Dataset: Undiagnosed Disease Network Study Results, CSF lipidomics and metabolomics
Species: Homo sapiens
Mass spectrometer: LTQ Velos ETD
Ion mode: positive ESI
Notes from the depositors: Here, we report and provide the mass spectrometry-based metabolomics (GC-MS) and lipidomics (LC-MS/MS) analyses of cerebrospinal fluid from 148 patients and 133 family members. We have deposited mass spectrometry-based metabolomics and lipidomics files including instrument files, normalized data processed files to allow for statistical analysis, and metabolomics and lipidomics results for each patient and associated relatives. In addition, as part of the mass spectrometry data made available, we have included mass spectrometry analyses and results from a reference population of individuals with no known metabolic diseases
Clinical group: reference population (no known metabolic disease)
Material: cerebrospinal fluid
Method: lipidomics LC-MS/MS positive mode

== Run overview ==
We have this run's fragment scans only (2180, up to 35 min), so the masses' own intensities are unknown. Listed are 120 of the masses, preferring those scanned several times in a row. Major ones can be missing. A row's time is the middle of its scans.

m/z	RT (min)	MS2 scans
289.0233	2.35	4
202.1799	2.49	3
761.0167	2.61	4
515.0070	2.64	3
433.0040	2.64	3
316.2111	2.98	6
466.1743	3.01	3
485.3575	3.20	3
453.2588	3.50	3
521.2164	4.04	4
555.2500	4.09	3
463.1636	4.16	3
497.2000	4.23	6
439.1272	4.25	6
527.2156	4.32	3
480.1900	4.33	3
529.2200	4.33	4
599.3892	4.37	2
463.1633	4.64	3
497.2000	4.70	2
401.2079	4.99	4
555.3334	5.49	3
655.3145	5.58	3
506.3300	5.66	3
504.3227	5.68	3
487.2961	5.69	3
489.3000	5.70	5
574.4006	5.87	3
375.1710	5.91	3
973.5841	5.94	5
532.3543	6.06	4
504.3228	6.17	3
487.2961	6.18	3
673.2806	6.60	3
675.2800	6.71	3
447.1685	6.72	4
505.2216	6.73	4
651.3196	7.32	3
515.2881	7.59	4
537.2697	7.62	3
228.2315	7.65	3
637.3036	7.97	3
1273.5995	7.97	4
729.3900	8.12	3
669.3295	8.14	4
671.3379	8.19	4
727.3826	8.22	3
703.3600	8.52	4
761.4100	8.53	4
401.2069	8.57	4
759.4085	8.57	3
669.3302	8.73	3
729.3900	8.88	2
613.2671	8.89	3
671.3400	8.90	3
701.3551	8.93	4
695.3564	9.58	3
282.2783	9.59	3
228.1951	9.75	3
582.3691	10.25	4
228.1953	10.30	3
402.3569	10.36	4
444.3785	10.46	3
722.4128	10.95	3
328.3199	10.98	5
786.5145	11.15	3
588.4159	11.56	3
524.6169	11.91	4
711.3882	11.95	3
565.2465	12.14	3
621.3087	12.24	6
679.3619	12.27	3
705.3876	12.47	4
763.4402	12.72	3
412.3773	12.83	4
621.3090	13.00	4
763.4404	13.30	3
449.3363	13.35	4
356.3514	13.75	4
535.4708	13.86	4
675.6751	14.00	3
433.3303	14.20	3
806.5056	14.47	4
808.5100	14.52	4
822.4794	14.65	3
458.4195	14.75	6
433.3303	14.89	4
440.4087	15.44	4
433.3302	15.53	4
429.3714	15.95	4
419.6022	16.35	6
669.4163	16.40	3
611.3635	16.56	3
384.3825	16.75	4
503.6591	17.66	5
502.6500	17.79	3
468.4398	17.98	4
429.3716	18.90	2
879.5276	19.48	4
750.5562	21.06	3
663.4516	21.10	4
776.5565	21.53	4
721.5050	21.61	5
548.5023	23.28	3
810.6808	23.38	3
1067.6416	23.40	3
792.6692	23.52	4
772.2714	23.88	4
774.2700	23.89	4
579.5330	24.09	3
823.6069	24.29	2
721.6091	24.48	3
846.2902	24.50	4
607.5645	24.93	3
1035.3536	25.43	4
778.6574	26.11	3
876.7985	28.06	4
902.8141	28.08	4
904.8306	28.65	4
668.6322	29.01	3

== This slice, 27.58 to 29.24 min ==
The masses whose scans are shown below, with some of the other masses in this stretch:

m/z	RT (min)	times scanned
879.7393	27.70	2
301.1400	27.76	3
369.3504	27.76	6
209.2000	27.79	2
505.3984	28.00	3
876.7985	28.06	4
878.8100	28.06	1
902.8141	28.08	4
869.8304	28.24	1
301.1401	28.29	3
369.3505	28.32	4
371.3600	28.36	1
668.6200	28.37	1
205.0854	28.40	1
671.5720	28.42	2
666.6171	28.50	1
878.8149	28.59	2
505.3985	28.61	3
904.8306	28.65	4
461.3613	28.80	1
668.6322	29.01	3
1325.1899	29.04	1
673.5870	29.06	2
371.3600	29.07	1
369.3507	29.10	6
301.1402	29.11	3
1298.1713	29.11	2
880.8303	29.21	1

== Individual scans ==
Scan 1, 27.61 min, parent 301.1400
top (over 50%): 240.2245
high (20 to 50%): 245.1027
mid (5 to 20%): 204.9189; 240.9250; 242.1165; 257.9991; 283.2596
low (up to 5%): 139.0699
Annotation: Best ion formula, uncertain: C16H22NaO4+. A better scan would help confirm this.

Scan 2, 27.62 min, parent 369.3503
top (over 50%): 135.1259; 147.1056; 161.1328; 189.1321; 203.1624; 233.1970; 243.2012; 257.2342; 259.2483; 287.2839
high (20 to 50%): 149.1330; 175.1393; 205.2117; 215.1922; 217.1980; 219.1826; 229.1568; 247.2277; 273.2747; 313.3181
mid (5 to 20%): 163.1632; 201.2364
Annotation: The ion is C27H45+. A better scan would help confirm this. Some main peaks are unassigned, so the spectrum may be mixed.

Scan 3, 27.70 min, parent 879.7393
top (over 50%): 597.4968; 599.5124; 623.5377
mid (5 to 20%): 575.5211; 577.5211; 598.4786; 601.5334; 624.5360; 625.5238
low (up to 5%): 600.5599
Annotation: The ion is C55H100NaO6+. A better scan would help confirm this.

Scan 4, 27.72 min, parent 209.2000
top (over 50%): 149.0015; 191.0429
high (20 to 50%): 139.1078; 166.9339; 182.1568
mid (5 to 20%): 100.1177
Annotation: Best ion formula, uncertain: C13H25N2+. A better scan would help confirm this. Some main peaks are unassigned, so the spectrum may be mixed.

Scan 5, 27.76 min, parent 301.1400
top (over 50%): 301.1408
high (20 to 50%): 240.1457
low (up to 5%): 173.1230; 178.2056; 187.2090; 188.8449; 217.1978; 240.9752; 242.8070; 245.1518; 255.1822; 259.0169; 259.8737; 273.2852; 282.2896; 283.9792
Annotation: Best ion formula, uncertain: C16H22NaO4+. A better scan would help confirm this.

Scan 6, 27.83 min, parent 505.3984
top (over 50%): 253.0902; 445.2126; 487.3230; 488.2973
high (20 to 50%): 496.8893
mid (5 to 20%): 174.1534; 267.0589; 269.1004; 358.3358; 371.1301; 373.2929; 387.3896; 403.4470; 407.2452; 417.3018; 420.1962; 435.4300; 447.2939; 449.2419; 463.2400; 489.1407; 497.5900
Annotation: Best ion formula, uncertain: C30H53N2O4+. A better scan would help confirm this.

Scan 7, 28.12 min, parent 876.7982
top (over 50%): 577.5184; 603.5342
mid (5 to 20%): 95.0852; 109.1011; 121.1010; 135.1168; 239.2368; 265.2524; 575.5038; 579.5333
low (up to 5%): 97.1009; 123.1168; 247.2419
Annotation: Lipid: TG 52:2 (C55H102O6, [M+NH4]+).
Assigned peaks: 95.0852 C7H11+ | 97.1009 C7H13+ | 109.1011 C8H13+ | 121.1010 C9H13+ | 123.1168 C9H15+ | 135.1168 C10H15+ | 239.2368 C16H31O+ | 247.2419 C18H31+ | 265.2524 C18H33O+ | 575.5038 C37H67O4+ | 577.5184 C37H69O4+ | 579.5333 C37H71O4+ | 603.5342 C39H71O4+

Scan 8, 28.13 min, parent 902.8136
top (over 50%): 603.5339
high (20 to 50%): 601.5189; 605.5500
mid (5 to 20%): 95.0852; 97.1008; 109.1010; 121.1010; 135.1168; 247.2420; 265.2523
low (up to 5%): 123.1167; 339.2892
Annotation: [M+NH4]+ of TG 54:3, C57H104O6 (rule-based lipid annotation). Only the total of carbons and double bonds is known.
Assigned peaks: 95.0852 C7H11+ | 97.1008 C7H13+ | 109.1010 C8H13+ | 121.1010 C9H13+ | 123.1167 C9H15+ | 135.1168 C10H15+ | 247.2420 C18H31+ | 265.2523 C18H33O+ | 339.2892 C21H39O3+ | 601.5189 C39H69O4+ | 603.5339 C39H71O4+ | 605.5500 C39H73O4+

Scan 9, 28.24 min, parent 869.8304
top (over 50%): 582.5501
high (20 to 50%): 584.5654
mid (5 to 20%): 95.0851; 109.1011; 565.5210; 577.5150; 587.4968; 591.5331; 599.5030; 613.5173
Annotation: Small ions: 109.1011 C8H13+, 95.0851 C7H11+.

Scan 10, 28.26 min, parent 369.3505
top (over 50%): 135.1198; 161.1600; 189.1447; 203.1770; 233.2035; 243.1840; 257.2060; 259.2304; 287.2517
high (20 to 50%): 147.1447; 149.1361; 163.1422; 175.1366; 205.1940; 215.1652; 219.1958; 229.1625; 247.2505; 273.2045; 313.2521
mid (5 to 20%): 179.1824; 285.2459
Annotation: The ion is C27H45+. A better scan would help confirm this. Some main peaks are unassigned, so the spectrum may be mixed.

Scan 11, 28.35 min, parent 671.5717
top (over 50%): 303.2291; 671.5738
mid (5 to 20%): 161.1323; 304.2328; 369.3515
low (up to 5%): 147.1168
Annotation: Tentative: CE 18:2 (C45H76O2, [M+Na]+). (cholesteryl ester).
Assigned peaks: 161.1323 C12H17+ | 303.2291 C18H32NaO2+ | 369.3515 C27H45+ | 671.5738 C45H76NaO2+ (precursor)

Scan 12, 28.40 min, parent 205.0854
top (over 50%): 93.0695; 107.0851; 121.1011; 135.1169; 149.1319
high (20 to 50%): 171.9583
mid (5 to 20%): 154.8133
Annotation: The ion is C12H13O3+.
Assigned peaks: 93.0695 C7H9+ | 107.0851 C8H11+ (loss of C4H2O3) | 121.1011 C9H13+ (loss of C3O3)

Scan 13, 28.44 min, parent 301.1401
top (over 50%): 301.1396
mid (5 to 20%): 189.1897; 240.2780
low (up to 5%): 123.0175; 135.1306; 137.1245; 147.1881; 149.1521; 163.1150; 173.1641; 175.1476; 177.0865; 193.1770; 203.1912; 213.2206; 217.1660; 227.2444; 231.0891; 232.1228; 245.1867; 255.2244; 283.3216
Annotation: The ion is C16H22NaO4+. Another ion of the same compound would help confirm this.

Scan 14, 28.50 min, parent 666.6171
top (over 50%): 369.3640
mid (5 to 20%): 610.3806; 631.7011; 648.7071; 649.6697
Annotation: Comes out with scan 11, and the two masses fit one molecule, C45H76O2, as [M+Na]+ there and [M+NH4]+ here. The ion is then C45H80NO2+.

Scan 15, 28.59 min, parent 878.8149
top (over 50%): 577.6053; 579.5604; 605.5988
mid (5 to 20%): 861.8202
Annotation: Best ion formula, uncertain: C55H108NO6+.

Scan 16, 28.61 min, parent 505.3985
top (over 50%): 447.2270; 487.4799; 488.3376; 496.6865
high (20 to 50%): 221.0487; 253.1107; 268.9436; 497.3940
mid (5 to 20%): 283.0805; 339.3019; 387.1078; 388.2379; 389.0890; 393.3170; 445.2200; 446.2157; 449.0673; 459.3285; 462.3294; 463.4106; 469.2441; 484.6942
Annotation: Best ion formula, uncertain: C30H53N2O4+. A better scan would help confirm this. Some main peaks are unassigned, so the spectrum may be mixed.

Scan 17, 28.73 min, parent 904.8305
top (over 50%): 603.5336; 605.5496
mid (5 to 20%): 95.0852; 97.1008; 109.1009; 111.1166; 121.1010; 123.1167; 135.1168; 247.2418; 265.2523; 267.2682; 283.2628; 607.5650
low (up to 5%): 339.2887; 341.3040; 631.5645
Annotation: Level 3: TG 54:2 | C57H106O6 | [M+NH4]+. Only the total of carbons and double bonds is known.
Assigned peaks: 95.0852 C7H11+ | 97.1008 C7H13+ | 109.1009 C8H13+ | 111.1166 C8H15+ | 121.1010 C9H13+ | 123.1167 C9H15+ | 135.1168 C10H15+ | 247.2418 C18H31+ | 265.2523 C18H33O+ | 267.2682 C18H35O+ | 283.2628 C18H35O2+ | 339.2887 C21H39O3+ | 341.3040 C21H41O3+ | 603.5336 C39H71O4+ | 605.5496 C39H73O4+ | 607.5650 C39H75O4+ | 631.5645 C41H75O4+

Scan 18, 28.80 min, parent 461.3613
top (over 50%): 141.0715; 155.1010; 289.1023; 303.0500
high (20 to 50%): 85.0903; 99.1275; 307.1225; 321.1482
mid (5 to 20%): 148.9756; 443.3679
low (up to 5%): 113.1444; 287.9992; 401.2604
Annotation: Best ion formula, uncertain: C29H49O4+. Another ion of the same compound would help confirm this. Some main peaks are unassigned, so the spectrum may be mixed.

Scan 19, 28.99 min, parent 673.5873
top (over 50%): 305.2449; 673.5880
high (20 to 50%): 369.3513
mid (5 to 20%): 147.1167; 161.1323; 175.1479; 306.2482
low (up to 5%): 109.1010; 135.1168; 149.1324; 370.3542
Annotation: Ion C45H78NaO2+, likely [M+Na]+ of C45H78O2; structure open. Likely class: Steroids and steroid derivatives.
Assigned peaks: 109.1010 C8H13+ | 135.1168 C10H15+ | 147.1167 C11H15+ | 149.1324 C11H17+ | 161.1323 C12H17+ | 175.1479 C13H19+ | 305.2449 C18H34NaO2+ | 369.3513 C27H45+ | 673.5880 C45H78NaO2+ (precursor)

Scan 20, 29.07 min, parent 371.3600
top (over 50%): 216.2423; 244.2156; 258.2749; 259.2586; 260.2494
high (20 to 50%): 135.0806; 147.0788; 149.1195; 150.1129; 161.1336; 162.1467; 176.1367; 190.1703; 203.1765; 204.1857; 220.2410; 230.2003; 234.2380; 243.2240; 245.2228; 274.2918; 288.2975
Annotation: Small ions: 135.0806 C9H11O+.

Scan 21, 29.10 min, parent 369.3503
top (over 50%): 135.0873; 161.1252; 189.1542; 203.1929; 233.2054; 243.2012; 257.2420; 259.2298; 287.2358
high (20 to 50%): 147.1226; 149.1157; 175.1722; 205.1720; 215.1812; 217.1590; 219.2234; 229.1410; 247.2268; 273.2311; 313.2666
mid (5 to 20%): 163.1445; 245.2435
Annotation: The ion is C27H45+. A better scan would help confirm this. Some main peaks are unassigned, so the spectrum may be mixed.

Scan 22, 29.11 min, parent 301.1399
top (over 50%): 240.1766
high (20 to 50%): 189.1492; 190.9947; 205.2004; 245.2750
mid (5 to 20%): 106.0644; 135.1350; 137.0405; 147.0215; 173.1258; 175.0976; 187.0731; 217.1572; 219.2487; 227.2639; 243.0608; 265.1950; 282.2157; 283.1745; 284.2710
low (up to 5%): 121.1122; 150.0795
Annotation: The ion is C16H22NaO4+. Another ion of the same compound would help confirm this.

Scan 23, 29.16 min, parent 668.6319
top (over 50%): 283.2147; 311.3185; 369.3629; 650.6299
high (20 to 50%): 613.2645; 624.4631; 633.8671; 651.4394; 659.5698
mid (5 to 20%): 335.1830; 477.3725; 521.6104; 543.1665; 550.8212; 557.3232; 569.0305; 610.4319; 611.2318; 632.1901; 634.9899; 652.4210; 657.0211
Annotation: Comes out with scan 19, and the two masses fit one molecule, C45H78O2, as [M+Na]+ there and [M+NH4]+ here. The ion is then C45H82NO2+.

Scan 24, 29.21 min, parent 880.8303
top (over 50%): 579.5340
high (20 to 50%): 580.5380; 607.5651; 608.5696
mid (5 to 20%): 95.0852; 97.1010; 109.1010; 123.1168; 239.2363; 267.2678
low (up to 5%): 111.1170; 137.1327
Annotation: Lipid: TG 52:0 (C55H106O6, [M+NH4]+).
Assigned peaks: 95.0852 C7H11+ | 97.1010 C7H13+ | 109.1010 C8H13+ | 111.1170 C8H15+ | 123.1168 C9H15+ | 137.1327 C10H17+ | 239.2363 C16H31O+ | 267.2678 C18H35O+ | 579.5340 C37H71O4+ | 607.5651 C39H75O4+

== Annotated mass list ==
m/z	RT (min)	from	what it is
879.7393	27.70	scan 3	probably C55H100NaO6+
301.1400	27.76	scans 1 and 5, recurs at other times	tentatively C16H22NaO4+ (perhaps background, or a peak's tail)
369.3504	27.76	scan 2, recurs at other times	probably C27H45+ (the spectrum may be mixed) (perhaps background, or a peak's tail)
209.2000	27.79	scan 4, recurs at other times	tentatively C13H25N2+ (the spectrum may be mixed) (perhaps background, or a peak's tail)
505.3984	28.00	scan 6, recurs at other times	tentatively C30H53N2O4+ (perhaps background, or a peak's tail)
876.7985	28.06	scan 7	TG 52:2, C55H102O6 [M+NH4]+
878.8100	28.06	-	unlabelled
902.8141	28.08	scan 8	TG 54:3, C57H104O6 [M+NH4]+
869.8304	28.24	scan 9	unlabelled
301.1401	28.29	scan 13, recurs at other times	probably C16H22NaO4+ (perhaps background, or a peak's tail)
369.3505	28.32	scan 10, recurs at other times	probably C27H45+ (the spectrum may be mixed) (perhaps background, or a peak's tail)
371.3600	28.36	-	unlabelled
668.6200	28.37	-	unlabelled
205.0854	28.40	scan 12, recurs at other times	C12H13O3+ (perhaps background, or a peak's tail)
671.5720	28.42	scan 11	tentatively CE 18:2 or an isomer, C45H76O2 [M+Na]+
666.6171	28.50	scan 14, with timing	probably [M+NH4]+ of the molecule that gives 671.5720 (tentatively CE 18:2 or an isomer)
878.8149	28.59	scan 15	tentatively C55H108NO6+
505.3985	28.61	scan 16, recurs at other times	tentatively C30H53N2O4+ (the spectrum may be mixed) (perhaps background, or a peak's tail)
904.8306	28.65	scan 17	TG 54:2, C57H106O6 [M+NH4]+
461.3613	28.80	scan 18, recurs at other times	tentatively C29H49O4+ (the spectrum may be mixed) (perhaps background, or a peak's tail)
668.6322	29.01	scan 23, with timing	probably [M+NH4]+ of the molecule that gives 673.5870 (C45H78O2)
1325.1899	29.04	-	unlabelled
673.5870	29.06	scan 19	probably C45H78O2 [M+Na]+
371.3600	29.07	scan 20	unlabelled
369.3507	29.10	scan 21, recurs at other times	probably C27H45+ (the spectrum may be mixed) (perhaps background, or a peak's tail)
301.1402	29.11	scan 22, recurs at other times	probably C16H22NaO4+ (perhaps background, or a peak's tail)
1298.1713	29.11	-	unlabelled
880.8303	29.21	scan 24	TG 52:0, C55H106O6 [M+NH4]+

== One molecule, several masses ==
- At 28.42 min, 2 masses probably come from one molecule, tentatively CE 18:2 or an isomer (C45H76O2): 671.5720 [M+Na]+ and 666.6171 [M+NH4]+.
- At 29.06 min, 2 masses probably come from one molecule, C45H78O2: 673.5870 [M+Na]+ and 668.6322 [M+NH4]+.